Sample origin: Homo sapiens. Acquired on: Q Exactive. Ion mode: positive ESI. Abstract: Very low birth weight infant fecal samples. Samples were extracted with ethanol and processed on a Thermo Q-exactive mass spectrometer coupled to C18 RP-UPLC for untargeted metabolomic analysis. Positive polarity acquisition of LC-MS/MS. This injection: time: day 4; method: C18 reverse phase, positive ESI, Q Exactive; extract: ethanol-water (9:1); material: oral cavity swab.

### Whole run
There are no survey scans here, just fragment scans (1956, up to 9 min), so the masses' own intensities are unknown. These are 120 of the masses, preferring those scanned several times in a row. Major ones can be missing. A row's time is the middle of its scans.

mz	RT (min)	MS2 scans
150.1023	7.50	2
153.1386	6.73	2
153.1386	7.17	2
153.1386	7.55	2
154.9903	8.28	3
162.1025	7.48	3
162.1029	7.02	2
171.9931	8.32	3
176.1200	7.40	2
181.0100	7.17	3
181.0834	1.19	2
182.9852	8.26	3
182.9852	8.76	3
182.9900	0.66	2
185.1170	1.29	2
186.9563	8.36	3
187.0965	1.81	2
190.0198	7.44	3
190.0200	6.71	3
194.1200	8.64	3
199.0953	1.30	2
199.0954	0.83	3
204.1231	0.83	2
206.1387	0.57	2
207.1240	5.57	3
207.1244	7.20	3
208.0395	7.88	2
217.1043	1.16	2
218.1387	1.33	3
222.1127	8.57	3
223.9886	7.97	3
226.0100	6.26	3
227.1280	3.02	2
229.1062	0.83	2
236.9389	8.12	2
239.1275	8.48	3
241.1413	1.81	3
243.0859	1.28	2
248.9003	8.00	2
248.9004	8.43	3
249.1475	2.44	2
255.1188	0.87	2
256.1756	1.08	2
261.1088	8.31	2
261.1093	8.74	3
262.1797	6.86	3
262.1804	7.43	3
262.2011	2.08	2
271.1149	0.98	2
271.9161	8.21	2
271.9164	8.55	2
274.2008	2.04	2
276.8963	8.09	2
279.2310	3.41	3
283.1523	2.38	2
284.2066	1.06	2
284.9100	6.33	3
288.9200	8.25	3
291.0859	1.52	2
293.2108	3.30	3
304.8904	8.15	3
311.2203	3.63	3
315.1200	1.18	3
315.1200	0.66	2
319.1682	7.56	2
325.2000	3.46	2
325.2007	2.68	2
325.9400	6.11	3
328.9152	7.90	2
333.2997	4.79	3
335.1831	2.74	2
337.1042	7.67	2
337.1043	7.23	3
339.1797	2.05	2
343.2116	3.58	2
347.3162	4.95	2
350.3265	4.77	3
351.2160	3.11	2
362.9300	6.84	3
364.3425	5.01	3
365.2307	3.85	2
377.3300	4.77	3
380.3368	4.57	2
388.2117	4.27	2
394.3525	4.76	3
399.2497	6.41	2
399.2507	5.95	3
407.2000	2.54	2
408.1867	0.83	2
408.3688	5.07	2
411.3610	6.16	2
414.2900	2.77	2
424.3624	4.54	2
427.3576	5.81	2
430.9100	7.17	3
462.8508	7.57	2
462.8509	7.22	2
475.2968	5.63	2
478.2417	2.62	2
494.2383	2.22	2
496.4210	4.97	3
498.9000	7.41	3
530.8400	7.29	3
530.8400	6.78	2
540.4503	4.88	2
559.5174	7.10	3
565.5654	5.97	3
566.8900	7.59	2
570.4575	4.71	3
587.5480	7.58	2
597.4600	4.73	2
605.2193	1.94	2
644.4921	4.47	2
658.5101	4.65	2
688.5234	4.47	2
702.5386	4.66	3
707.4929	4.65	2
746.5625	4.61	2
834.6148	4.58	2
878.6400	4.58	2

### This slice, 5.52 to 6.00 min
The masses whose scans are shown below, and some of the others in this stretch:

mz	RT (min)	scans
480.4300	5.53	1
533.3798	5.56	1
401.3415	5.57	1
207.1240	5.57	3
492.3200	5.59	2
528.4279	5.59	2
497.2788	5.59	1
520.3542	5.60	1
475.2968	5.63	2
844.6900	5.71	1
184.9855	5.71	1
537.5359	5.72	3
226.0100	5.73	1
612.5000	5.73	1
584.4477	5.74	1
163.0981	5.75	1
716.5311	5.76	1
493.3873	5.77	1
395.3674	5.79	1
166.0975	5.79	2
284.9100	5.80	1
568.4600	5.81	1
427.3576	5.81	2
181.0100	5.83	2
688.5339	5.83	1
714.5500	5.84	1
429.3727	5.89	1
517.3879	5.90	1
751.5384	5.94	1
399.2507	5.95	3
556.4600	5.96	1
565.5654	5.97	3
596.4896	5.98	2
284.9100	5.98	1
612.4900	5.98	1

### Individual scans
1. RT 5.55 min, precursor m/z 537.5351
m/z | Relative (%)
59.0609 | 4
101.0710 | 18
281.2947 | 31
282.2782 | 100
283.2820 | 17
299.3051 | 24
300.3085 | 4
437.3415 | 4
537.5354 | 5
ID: Tentatively N-[2-(hexadecanoylamino)ethyl]hexadecanamide, CCCCCCCCCCCCCCCC(=O)NCCNC(=O)CCCCCCCCCCCCCCC or a related isomer (C34H68N2O2, [M+H]+). Likely class: Fatty Acyls.
Peak formulas, by exact mass: 537.5354 C34H69N2O2+ precursor; 299.3051 C18H39N2O+; 282.2782 C18H36NO+; 281.2947 C18H37N2+; 101.0710 C4H9N2O+; 59.0609 C2H7N2+

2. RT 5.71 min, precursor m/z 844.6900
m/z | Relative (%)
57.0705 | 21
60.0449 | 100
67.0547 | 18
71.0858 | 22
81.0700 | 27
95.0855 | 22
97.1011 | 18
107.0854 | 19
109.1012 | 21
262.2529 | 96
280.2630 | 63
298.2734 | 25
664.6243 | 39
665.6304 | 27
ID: Tentatively the lipid HexCer 42:1;O4 (C48H93NO10, [M+H]+).
Peak formulas, by exact mass: 664.6243 C42H82NO4+ (loss of C6H12O6); 298.2734 C18H36NO2+; 280.2630 C18H34NO+; 262.2529 C18H32N+; 109.1012 C8H13+; 107.0854 C8H11+; 97.1011 C7H13+; 95.0855 C7H11+; 81.0700 C6H9+; 71.0858 C5H11+; 67.0547 C5H7+; 60.0449 C2H6NO+; 57.0705 C4H9+

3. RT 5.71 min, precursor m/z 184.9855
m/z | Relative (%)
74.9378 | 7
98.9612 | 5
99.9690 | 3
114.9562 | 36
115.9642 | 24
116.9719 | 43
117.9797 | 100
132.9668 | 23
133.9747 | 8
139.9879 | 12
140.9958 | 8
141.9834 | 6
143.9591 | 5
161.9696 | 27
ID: Likely inorganic or metal-containing ion.

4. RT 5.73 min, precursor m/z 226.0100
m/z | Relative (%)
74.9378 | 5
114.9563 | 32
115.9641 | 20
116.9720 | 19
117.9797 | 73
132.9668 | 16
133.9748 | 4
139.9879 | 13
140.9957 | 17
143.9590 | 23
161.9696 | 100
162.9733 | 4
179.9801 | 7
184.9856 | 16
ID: Likely inorganic or metal-containing ion.

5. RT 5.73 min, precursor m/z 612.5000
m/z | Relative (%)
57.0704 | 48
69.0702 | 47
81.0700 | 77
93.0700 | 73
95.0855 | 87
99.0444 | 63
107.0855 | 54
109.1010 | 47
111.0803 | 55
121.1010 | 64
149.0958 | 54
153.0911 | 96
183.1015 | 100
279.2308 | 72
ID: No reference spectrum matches. Candidate ion formulas, none certain: C39H66NO4+, score 0.50. Top candidate: [M+NH4]+ of C39H62O4. Under C39H66NO4+: fragment formulas: 279.2308 C18H31O2+, 183.1015 C10H15O3+, 153.0911 C9H13O2+, 149.0958 C10H13O+, 121.1010 C9H13+, 111.0803 C7H11O+, 109.1010 C8H13+, 107.0855 C8H11+, 99.0444 C5H7O2+, 95.0855 C7H11+, 93.0700 C7H9+, 81.0700 C6H9+, 69.0702 C5H9+, 57.0704 C4H9+.

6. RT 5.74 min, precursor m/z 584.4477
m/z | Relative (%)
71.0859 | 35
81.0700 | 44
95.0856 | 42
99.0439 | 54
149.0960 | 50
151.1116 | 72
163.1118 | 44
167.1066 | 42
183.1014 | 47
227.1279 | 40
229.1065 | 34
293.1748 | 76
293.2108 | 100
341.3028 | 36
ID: Best ion formula, uncertain: C33H62NO7+.
Peak formulas, by exact mass: 341.3028 C21H41O3+; 293.2108 C18H29O3+; 293.1748 C17H25O4+; 229.1065 C11H17O5+; 227.1279 C12H19O4+; 183.1014 C10H15O3+; 167.1066 C10H15O2+; 163.1118 C11H15O+; 151.1116 C10H15O+; 149.0960 C10H13O+; 99.0439 C5H7O2+; 95.0856 C7H11+; 81.0700 C6H9+; 71.0859 C5H11+

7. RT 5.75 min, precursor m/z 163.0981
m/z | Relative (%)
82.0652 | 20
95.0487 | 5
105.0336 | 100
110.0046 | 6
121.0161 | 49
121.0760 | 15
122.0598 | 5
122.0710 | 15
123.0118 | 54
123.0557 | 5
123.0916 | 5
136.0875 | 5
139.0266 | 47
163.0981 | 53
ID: Best ion formula, uncertain: C8H11N4+. This scan alone may not settle the call.

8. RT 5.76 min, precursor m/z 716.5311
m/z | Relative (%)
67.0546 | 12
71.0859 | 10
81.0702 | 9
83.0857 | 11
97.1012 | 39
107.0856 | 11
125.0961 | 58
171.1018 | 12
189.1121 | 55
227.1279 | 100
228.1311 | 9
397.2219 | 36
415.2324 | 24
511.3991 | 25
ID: Best ion formula, uncertain: C39H74NO10+.
Peak formulas, by exact mass: 511.3991 C30H55O6+; 415.2324 C21H35O8+; 227.1279 C12H19O4+; 189.1121 C9H17O4+; 171.1018 C9H15O3+; 125.0961 C8H13O+; 107.0856 C8H11+; 97.1012 C7H13+; 83.0857 C6H11+; 81.0702 C6H9+; 71.0859 C5H11+; 67.0546 C5H7+

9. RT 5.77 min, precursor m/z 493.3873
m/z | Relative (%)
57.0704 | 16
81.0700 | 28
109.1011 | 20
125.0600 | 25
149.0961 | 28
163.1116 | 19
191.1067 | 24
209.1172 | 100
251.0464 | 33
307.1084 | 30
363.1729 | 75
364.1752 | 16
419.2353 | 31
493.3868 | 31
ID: Best ion formula, uncertain: C30H53O5+. Another ion of the same compound would help confirm this.
Peak formulas, by exact mass: 493.3868 C30H53O5+ precursor; 209.1172 C12H17O3+; 191.1067 C12H15O2+; 163.1116 C11H15O+; 149.0961 C10H13O+; 125.0600 C7H9O2+; 109.1011 C8H13+; 81.0700 C6H9+; 57.0704 C4H9+

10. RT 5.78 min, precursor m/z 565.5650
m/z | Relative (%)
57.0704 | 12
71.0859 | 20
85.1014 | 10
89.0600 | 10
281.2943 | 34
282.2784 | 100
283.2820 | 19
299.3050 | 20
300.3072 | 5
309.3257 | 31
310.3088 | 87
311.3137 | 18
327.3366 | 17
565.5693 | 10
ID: Likely N-[2-(hexadecanoylamino)ethyl]octadecanamide, CCCCCCCCCCCCCCCCCC(=O)NCCNC(=O)CCCCCCCCCCCCCCC or a close isomer (C36H72N2O2, [M+H]+).
Peak formulas, by exact mass: 565.5693 C36H73N2O2+ precursor; 327.3366 C20H43N2O+; 310.3088 C20H40NO+; 309.3257 C20H41N2+; 299.3050 C18H39N2O+; 282.2784 C18H36NO+; 281.2943 C18H37N2+; 85.1014 C6H13+; 71.0859 C5H11+; 57.0704 C4H9+

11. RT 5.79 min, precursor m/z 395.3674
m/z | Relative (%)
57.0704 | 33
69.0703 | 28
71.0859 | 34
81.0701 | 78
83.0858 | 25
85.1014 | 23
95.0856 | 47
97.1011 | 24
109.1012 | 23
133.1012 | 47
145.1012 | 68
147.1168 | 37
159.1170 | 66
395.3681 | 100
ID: C29H47+; most likely C29H50O2 as [M+H-2H2O]+. No structure assigned. Likely class: Steroids and steroid derivatives.
Peak formulas, by exact mass: 395.3681 C29H47+ precursor; 159.1170 C12H15+; 147.1168 C11H15+; 145.1012 C11H13+; 133.1012 C10H13+; 109.1012 C8H13+; 97.1011 C7H13+; 95.0856 C7H11+; 85.1014 C6H13+; 83.0858 C6H11+; 81.0701 C6H9+; 71.0859 C5H11+; 69.0703 C5H9+; 57.0704 C4H9+

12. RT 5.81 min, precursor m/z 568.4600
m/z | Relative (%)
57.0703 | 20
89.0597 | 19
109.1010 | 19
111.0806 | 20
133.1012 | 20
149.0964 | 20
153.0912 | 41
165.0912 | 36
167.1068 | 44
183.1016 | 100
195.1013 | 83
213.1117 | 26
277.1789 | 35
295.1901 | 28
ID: C33H62NO6+; most likely C33H58O6 as [M+NH4]+. No structure assigned. This scan alone may not settle the call.
Peak formulas, by exact mass: 295.1901 C17H27O4+; 277.1789 C17H25O3+; 213.1117 C11H17O4+; 195.1013 C11H15O3+; 183.1016 C10H15O3+; 167.1068 C10H15O2+; 165.0912 C10H13O2+; 153.0912 C9H13O2+; 149.0964 C10H13O+; 133.1012 C10H13+; 111.0806 C7H11O+; 109.1010 C8H13+; 57.0703 C4H9+

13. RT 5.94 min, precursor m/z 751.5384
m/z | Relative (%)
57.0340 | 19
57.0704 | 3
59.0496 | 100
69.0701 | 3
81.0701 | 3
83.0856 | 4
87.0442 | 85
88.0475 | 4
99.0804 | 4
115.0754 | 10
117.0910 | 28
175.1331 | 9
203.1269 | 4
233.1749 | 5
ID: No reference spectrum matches. Candidate ion formulas, none certain: C43H75O10+, score 0.16. Fragments with one fitting formula: 87.0442 C4H7O2+, 59.0496 C3H7O+, 57.0340 C3H5O+.

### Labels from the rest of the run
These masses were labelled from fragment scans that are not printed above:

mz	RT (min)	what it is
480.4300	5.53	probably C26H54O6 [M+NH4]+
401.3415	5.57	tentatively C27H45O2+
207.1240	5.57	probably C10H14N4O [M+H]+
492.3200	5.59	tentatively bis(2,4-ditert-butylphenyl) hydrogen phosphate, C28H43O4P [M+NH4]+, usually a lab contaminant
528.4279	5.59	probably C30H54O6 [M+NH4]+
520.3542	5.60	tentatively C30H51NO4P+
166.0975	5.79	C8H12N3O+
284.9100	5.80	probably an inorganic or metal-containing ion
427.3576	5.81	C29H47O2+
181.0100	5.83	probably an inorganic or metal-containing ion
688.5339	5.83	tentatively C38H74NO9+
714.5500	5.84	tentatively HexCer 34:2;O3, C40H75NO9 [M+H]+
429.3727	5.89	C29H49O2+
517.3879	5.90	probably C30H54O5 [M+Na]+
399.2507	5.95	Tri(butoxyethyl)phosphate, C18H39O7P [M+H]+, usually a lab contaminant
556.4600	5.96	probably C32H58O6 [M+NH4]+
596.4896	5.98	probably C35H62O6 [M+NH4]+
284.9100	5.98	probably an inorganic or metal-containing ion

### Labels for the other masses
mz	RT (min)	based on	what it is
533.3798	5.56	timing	probably [M+Na]+ of the molecule that gives 528.4279 (C30H54O6)
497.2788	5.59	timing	probably [M+Na]+ of the molecule that gives 492.3200 (C28H43O4P), usually a lab contaminant
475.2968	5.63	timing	probably [M+H]+ of the molecule that gives 492.3200 (C28H43O4P), usually a lab contaminant
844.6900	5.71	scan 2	tentatively HexCer 42:1;O4, C48H93NO10 [M+H]+
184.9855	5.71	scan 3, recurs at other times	probably an inorganic or metal-containing ion (perhaps background, or a peak's tail)
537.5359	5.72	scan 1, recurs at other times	tentatively N-[2-(hexadecanoylamino)ethyl]hexadecanamide or an isomer, C34H68N2O2 [M+H]+, usually a lab contaminant (perhaps background, or a peak's tail)
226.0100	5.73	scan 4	probably an inorganic or metal-containing ion
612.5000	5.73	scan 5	unlabelled
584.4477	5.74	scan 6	tentatively C33H62NO7+
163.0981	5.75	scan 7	tentatively C8H11N4+
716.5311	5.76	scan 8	tentatively C39H74NO10+
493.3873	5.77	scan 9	tentatively C30H53O5+
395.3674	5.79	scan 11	probably C29H50O2 [M+H-2H2O]+
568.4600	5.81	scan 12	probably C33H58O6 [M+NH4]+
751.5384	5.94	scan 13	unlabelled
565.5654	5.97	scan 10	likely N-[2-(hexadecanoylamino)ethyl]octadecanamide or an isomer, C36H72N2O2 [M+H]+, usually a lab contaminant
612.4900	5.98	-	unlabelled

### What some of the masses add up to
- At 5.59 min, 3 masses probably come from one molecule, tentatively bis(2,4-ditert-butylphenyl) hydrogen phosphate (C28H43O4P), usually a lab contaminant: 492.3200 [M+NH4]+, 475.2968 [M+H]+ and 497.2788 [M+Na]+.
- At 5.59 min, 2 masses probably come from one molecule, C30H54O6: 528.4279 [M+NH4]+ and 533.3798 [M+Na]+.